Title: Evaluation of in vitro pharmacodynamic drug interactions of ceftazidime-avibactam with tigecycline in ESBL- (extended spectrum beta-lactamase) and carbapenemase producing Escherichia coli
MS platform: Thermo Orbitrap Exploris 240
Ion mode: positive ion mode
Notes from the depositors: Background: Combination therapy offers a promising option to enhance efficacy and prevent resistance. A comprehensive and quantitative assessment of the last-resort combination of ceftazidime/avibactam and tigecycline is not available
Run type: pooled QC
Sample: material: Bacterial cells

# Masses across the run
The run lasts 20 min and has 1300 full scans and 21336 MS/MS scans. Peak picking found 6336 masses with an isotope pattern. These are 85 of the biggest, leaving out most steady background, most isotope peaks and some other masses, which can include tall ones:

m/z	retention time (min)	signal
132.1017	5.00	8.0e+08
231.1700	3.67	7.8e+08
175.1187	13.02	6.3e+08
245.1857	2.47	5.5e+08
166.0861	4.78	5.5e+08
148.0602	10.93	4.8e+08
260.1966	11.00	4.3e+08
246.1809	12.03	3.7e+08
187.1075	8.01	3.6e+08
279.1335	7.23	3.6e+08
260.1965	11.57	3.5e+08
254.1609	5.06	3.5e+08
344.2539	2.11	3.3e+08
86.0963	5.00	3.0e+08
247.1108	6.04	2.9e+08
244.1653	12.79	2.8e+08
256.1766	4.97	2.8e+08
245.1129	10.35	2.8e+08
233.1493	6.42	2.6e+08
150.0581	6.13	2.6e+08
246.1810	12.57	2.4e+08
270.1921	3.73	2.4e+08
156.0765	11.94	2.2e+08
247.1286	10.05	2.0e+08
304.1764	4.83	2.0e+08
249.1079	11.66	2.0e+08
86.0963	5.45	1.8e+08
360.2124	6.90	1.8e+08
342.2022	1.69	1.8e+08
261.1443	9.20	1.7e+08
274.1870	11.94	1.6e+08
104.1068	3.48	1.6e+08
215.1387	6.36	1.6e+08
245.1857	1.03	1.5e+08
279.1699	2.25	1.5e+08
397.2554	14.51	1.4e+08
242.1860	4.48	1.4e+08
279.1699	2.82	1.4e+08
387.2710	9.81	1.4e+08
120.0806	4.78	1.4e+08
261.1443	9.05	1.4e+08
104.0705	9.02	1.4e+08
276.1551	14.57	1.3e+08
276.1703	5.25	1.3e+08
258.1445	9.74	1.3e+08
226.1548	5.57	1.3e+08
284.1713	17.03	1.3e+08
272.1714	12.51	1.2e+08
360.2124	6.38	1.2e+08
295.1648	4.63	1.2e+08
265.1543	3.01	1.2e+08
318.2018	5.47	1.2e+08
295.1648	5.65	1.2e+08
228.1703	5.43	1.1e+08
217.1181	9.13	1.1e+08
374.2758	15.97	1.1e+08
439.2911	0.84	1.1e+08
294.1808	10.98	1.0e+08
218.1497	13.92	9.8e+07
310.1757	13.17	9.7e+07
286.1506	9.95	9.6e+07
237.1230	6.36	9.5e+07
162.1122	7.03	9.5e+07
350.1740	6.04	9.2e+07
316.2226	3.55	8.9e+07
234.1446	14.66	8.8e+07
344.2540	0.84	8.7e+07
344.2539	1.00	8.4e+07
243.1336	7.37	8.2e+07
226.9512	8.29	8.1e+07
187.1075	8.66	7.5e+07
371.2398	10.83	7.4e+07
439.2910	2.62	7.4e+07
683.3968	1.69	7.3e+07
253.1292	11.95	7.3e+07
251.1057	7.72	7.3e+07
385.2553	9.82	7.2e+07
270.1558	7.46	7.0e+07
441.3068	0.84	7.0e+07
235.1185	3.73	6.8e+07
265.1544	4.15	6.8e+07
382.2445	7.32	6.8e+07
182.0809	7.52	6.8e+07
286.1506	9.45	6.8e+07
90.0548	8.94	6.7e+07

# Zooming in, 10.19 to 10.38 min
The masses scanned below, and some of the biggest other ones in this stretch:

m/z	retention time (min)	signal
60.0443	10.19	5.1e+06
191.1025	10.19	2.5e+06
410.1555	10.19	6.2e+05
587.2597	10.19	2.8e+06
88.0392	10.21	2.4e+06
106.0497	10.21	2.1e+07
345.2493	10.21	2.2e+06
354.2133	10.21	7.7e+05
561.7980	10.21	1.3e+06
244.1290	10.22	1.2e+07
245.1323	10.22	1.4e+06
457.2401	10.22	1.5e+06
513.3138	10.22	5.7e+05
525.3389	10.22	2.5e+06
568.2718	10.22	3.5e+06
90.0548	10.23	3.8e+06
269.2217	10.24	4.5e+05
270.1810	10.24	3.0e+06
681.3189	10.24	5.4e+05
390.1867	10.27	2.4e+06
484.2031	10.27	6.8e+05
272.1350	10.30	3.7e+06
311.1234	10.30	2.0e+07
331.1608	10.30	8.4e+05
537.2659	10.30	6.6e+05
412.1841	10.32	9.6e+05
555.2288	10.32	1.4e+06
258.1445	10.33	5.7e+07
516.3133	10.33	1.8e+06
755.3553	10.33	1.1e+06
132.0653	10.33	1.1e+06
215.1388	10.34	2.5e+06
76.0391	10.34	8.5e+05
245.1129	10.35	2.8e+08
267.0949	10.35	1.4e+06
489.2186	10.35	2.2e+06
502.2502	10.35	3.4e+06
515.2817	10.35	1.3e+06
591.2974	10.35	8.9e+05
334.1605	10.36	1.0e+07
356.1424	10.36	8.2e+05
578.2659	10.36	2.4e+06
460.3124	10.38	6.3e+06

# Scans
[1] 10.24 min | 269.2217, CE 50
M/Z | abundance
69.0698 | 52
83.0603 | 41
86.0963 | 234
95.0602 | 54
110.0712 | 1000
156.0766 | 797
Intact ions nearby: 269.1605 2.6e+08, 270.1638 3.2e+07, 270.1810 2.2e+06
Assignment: Fragments with one fitting formula: 95.0602 C5H7N2+, 86.0963 C5H12N+, 69.0698 C5H9+. Formula: undetermined. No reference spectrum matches. The spectrum may be mixed.

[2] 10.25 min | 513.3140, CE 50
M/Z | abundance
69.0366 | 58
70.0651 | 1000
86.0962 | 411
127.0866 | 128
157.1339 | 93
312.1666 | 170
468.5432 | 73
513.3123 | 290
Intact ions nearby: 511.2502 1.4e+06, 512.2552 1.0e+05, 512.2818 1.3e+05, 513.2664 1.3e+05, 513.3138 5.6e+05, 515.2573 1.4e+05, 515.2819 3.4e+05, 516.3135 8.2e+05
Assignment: C22H41N8O6+; most likely C22H40N8O6 as [M+H]+. No structure assigned. Estimated probability 0.86. Class: Polypeptides.
Peak formulas, by exact mass:
  513.3123 precursor
  312.1666 C13H22N5O4+
  157.1339 C8H17N2O+
  127.0866 C6H11N2O+
  86.0962 C5H12N+
  70.0651 C4H8N+

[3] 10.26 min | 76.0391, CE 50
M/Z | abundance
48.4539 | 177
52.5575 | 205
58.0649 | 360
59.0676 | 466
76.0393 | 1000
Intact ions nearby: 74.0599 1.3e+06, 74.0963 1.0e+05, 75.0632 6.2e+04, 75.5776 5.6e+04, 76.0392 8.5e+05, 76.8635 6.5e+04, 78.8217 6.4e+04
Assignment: Tentative composition C2H6NO2+.

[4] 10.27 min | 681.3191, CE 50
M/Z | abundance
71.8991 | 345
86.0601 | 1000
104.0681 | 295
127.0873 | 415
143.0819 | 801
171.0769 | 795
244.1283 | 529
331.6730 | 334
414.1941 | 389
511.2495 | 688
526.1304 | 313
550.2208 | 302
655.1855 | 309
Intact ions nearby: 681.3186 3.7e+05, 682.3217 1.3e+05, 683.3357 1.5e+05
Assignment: C29H45N8O11+; most likely C29H44N8O11 as [M+H]+. No structure assigned. Estimated probability 0.75.
Candidates for C29H44N8O11 [M+H]+, with the chance of each:
  CC(NC(=O)CNC(=O)C1CCCN1C(=O)CNC(=O)C1CC(O)CN1C(=O)C1CCCN1C(=O)CNC(=O)C1CC(O)CN1)C(=O)O (in silico) (0.15)
  something else (0.85)
Peak formulas, by exact mass:
  511.2495 C22H35N6O8+
  414.1941 C12H28N7O9+
  244.1283 C10H18N3O4+
  171.0769 C7H11N2O3+
  143.0819 C6H11N2O2+
  127.0873 C6H11N2O+
  86.0601 C4H8NO+

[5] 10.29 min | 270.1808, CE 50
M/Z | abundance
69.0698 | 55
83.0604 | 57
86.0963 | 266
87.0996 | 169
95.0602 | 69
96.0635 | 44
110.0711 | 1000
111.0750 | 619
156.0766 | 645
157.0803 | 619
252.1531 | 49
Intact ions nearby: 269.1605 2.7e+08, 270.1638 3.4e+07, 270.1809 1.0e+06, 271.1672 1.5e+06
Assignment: Composition C13H24N3O3+; not identified further. Estimated probability 0.92. Class: Carboxylic acids and derivatives. A better scan would help confirm this. The spectrum may be mixed.
Peak formulas, by exact mass:
  156.0766 C6H10N3O2+
  110.0711 C5H8N3+
  95.0602 C5H7N2+
  86.0963 C5H12N+
  83.0604 C4H7N2+
  69.0698 C5H9+

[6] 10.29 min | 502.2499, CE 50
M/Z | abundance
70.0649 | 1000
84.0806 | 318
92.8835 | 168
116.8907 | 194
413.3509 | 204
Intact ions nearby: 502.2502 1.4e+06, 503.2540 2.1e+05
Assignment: C21H36N5O9+; most likely C21H35N5O9 as [M+H]+. No structure assigned. Estimated probability 0.92. Class: Polypeptides. A better scan would help confirm this.
Peak formulas, by exact mass:
  84.0806 C5H10N+
  70.0649 C4H8N+

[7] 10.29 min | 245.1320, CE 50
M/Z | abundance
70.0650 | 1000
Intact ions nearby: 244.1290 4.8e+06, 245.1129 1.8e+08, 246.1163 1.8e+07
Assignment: Composition C10H18N3O4+; not identified further. The selected precursor is its M+1 isotope peak. Estimated probability 0.97. The spectrum may be mixed.

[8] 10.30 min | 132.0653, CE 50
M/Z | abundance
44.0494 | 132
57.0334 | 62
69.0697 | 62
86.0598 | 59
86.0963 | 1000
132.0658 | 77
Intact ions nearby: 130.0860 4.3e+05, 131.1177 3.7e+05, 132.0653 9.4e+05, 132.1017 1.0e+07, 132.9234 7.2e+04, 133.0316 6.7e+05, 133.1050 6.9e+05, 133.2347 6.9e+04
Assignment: Composition C5H10NO3+; not identified further. Much of the strong signal is not assigned to this ion. The spectrum may be mixed.

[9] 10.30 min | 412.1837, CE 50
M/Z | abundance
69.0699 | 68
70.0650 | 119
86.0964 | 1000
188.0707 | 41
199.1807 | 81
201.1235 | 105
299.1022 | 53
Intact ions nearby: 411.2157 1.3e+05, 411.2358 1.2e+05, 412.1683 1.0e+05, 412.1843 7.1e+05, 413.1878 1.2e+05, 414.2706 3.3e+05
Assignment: Tentative composition C15H31N3O8P+. Estimated probability 0.68.
Peak formulas, by exact mass:
  201.1235 C9H17N2O3+
  199.1807 C11H23N2O+
  188.0707 C11H10NO2+
  86.0964 C5H12N+
  70.0650 C4H8N+
  69.0699 C5H9+

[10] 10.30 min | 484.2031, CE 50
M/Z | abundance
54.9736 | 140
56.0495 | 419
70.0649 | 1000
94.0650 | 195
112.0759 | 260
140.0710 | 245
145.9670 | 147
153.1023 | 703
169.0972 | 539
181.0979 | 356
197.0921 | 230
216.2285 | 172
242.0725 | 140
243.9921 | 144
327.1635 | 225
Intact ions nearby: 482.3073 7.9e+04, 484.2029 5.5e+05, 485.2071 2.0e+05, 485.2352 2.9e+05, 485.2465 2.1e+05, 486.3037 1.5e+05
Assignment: Fragments with one fitting formula: 169.0972 C8H13N2O2+, 153.1023 C8H13N2O+, 112.0759 C6H10NO+, 94.0650 C6H8N+, 70.0649 C4H8N+, 56.0495 C3H6N+. Formula: undetermined. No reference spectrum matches.

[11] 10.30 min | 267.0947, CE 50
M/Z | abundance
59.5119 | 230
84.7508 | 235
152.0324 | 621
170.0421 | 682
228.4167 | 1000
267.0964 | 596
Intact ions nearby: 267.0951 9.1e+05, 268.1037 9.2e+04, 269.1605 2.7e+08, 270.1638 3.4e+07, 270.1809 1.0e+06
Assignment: C10H16N2NaO5+; most likely C10H16N2O5 as [M+Na]+. No structure assigned.

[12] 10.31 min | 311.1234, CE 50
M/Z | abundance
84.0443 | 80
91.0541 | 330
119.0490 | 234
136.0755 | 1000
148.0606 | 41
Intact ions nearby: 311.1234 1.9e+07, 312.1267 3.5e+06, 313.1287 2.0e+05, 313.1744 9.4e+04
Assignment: Likely tyrosylglutamic acid, NC(Cc1ccc(O)cc1)C(=O)NC(CCC(=O)O)C(=O)O or a close isomer (C14H18N2O6, [M+H]+). Estimated probability 0.77.
Peak formulas, by exact mass:
  148.0606 C5H10NO4+
  136.0755 C8H10NO+
  119.0490 C8H7O+
  91.0541 C7H7+
  84.0443 C4H6NO+

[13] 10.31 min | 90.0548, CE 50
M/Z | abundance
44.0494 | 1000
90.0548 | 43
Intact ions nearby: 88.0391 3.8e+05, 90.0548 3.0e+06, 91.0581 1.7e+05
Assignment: [M+H]+ of C3H7NO2; best candidate, uncertain: Alanine, CC(N)C(=O)O. Estimated probability 0.51. Class: Carboxylic acids and derivatives.
Candidates for C3H7NO2 [M+H]+, with the chance of each:
  Alanine, CC(N)C(=O)O (0.51)
  Sarcosine, CNCC(=O)O (0.13)
  something else (0.36)
Peak formulas, by exact mass:
  90.0548 precursor
  44.0494 C2H6N+ (CH2O2 lost)

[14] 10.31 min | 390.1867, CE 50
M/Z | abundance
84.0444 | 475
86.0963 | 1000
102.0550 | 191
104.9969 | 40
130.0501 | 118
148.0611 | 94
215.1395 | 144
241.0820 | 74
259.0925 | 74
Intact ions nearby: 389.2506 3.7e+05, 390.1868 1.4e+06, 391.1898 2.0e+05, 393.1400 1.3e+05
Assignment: Tentatively Leu-Glu-Glu, CC(C)CC(N)C(=O)NC(CCC(=O)O)C(=O)NC(CCC(=O)O)C(=O)O or a related isomer (C16H27N3O8, [M+H]+). Estimated probability 0.52. Class: Polypeptides.
Candidates for C16H27N3O8 [M+H]+, with the chance of each:
  Leu-Glu-Glu, CC(C)CC(N)C(=O)NC(CCC(=O)O)C(=O)NC(CCC(=O)O)C(=O)O (0.40)
  Ile-Glu-Glu, CCC(C)C(N)C(=O)NC(CCC(=O)O)C(=O)NC(CCC(=O)O)C(=O)O (0.06)
  something else (0.54)
Peak formulas, by exact mass:
  259.0925 C10H15N2O6+
  241.0820 C10H13N2O5+
  215.1395 C10H19N2O3+
  148.0611 C5H10NO4+
  130.0501 C5H8NO3+
  102.0550 C4H8NO2+
  86.0963 C5H12N+
  84.0444 C4H6NO+

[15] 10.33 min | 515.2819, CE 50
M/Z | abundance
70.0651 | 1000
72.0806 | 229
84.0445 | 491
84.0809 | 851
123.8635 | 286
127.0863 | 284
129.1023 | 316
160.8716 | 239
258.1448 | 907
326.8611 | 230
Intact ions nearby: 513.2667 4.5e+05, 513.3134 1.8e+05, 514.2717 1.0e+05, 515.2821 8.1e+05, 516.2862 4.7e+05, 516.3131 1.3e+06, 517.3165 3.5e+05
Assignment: The ion at 258.1448 would be the monomer if this is a proton-bound dimer. Fragments with one fitting formula: 129.1023 C6H13N2O+, 127.0863 C6H11N2O+, 84.0809 C5H10N+, 84.0445 C4H6NO+, 72.0806 C4H10N+, 70.0651 C4H8N+. Formula: undetermined. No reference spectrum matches.

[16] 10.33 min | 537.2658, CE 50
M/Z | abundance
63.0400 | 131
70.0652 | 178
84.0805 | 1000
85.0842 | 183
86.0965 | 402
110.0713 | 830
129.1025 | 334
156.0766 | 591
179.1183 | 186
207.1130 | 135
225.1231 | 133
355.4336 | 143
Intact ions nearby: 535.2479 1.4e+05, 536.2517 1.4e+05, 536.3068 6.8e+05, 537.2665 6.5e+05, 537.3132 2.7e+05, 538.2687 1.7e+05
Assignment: Fragments with one fitting formula: 156.0766 C6H10N3O2+, 129.1025 C6H13N2O+, 110.0713 C5H8N3+, 86.0965 C5H12N+, 84.0805 C5H10N+, 70.0652 C4H8N+. Formula: undetermined. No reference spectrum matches.

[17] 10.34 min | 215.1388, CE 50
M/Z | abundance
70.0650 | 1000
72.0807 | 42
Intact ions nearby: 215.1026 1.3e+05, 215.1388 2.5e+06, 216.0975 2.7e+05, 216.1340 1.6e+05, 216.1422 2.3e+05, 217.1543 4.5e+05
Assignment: Likely H-Pro-Val-OH, CC(C)C(NC(=O)C1CCCN1)C(=O)O or a close isomer (C10H18N2O3, [M+H]+). Estimated probability 0.78. Class: Carboxylic acids and derivatives.
Peak formulas, by exact mass:
  72.0807 C4H10N+
  70.0650 C4H8N+

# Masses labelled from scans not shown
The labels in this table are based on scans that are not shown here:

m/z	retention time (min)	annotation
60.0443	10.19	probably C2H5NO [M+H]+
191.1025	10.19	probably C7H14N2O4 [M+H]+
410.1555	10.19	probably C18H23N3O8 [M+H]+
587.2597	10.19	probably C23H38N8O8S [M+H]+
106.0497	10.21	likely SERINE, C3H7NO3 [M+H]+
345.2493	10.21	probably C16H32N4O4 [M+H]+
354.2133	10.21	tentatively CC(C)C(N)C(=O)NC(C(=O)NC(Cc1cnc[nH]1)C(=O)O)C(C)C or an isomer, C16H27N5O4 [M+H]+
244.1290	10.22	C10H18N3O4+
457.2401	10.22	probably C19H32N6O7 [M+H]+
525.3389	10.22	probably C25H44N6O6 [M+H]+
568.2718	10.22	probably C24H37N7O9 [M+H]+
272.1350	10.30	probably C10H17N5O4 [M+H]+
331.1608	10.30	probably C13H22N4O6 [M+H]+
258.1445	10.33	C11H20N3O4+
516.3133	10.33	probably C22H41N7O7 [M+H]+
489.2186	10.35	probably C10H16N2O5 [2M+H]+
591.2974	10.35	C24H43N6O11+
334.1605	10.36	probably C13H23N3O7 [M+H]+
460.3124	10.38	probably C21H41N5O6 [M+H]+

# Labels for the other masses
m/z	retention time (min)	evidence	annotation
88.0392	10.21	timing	probably [M+H-H2O]+ of the molecule that gives 106.0497 (likely SERINE)
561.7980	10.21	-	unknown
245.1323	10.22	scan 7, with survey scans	probably an isotope peak of 244.1290
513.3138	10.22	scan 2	probably C22H40N8O6 [M+H]+
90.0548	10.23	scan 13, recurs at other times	tentatively Alanine, C3H7NO2 [M+H]+ (perhaps background, or a peak's tail)
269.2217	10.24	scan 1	unknown
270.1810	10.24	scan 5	probably C13H24N3O3+ (the spectrum may be mixed)
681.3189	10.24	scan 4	probably C29H44N8O11 [M+H]+
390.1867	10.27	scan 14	tentatively Leu-Glu-Glu or an isomer, C16H27N3O8 [M+H]+
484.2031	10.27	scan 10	unknown
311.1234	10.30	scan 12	likely tyrosylglutamic acid or an isomer, C14H18N2O6 [M+H]+
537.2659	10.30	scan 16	unknown
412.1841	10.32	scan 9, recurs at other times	tentatively C15H31N3O8P+ (perhaps background, or a peak's tail)
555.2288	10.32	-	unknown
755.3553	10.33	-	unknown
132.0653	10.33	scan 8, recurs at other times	probably C5H10NO3+ (the spectrum may be mixed) (perhaps background, or a peak's tail)
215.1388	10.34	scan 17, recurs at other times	likely H-Pro-Val-OH or an isomer, C10H18N2O3 [M+H]+ (perhaps background, or a peak's tail)
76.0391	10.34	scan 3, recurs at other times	tentatively C2H6NO2+ (perhaps background, or a peak's tail)
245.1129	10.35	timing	probably [M+H]+ of the molecule that gives 267.0949 (C10H16N2O5)
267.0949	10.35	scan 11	probably C10H16N2O5 [M+Na]+
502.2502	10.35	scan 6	probably C21H35N5O9 [M+H]+
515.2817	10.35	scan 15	unknown
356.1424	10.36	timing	probably [M+Na]+ of the molecule that gives 334.1605 (C13H23N3O7)
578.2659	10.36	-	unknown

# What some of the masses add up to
- At 10.21 min, 2 masses probably come from one molecule, likely SERINE (C3H7NO3): 106.0497 [M+H]+ and 88.0392 [M+H-H2O]+.
- At 10.35 min, 2 masses probably come from one molecule, C10H16N2O5: 267.0949 [M+Na]+ and 245.1129 [M+H]+.
- At 10.36 min, 2 masses probably come from one molecule, C13H23N3O7: 334.1605 [M+H]+ and 356.1424 [M+Na]+.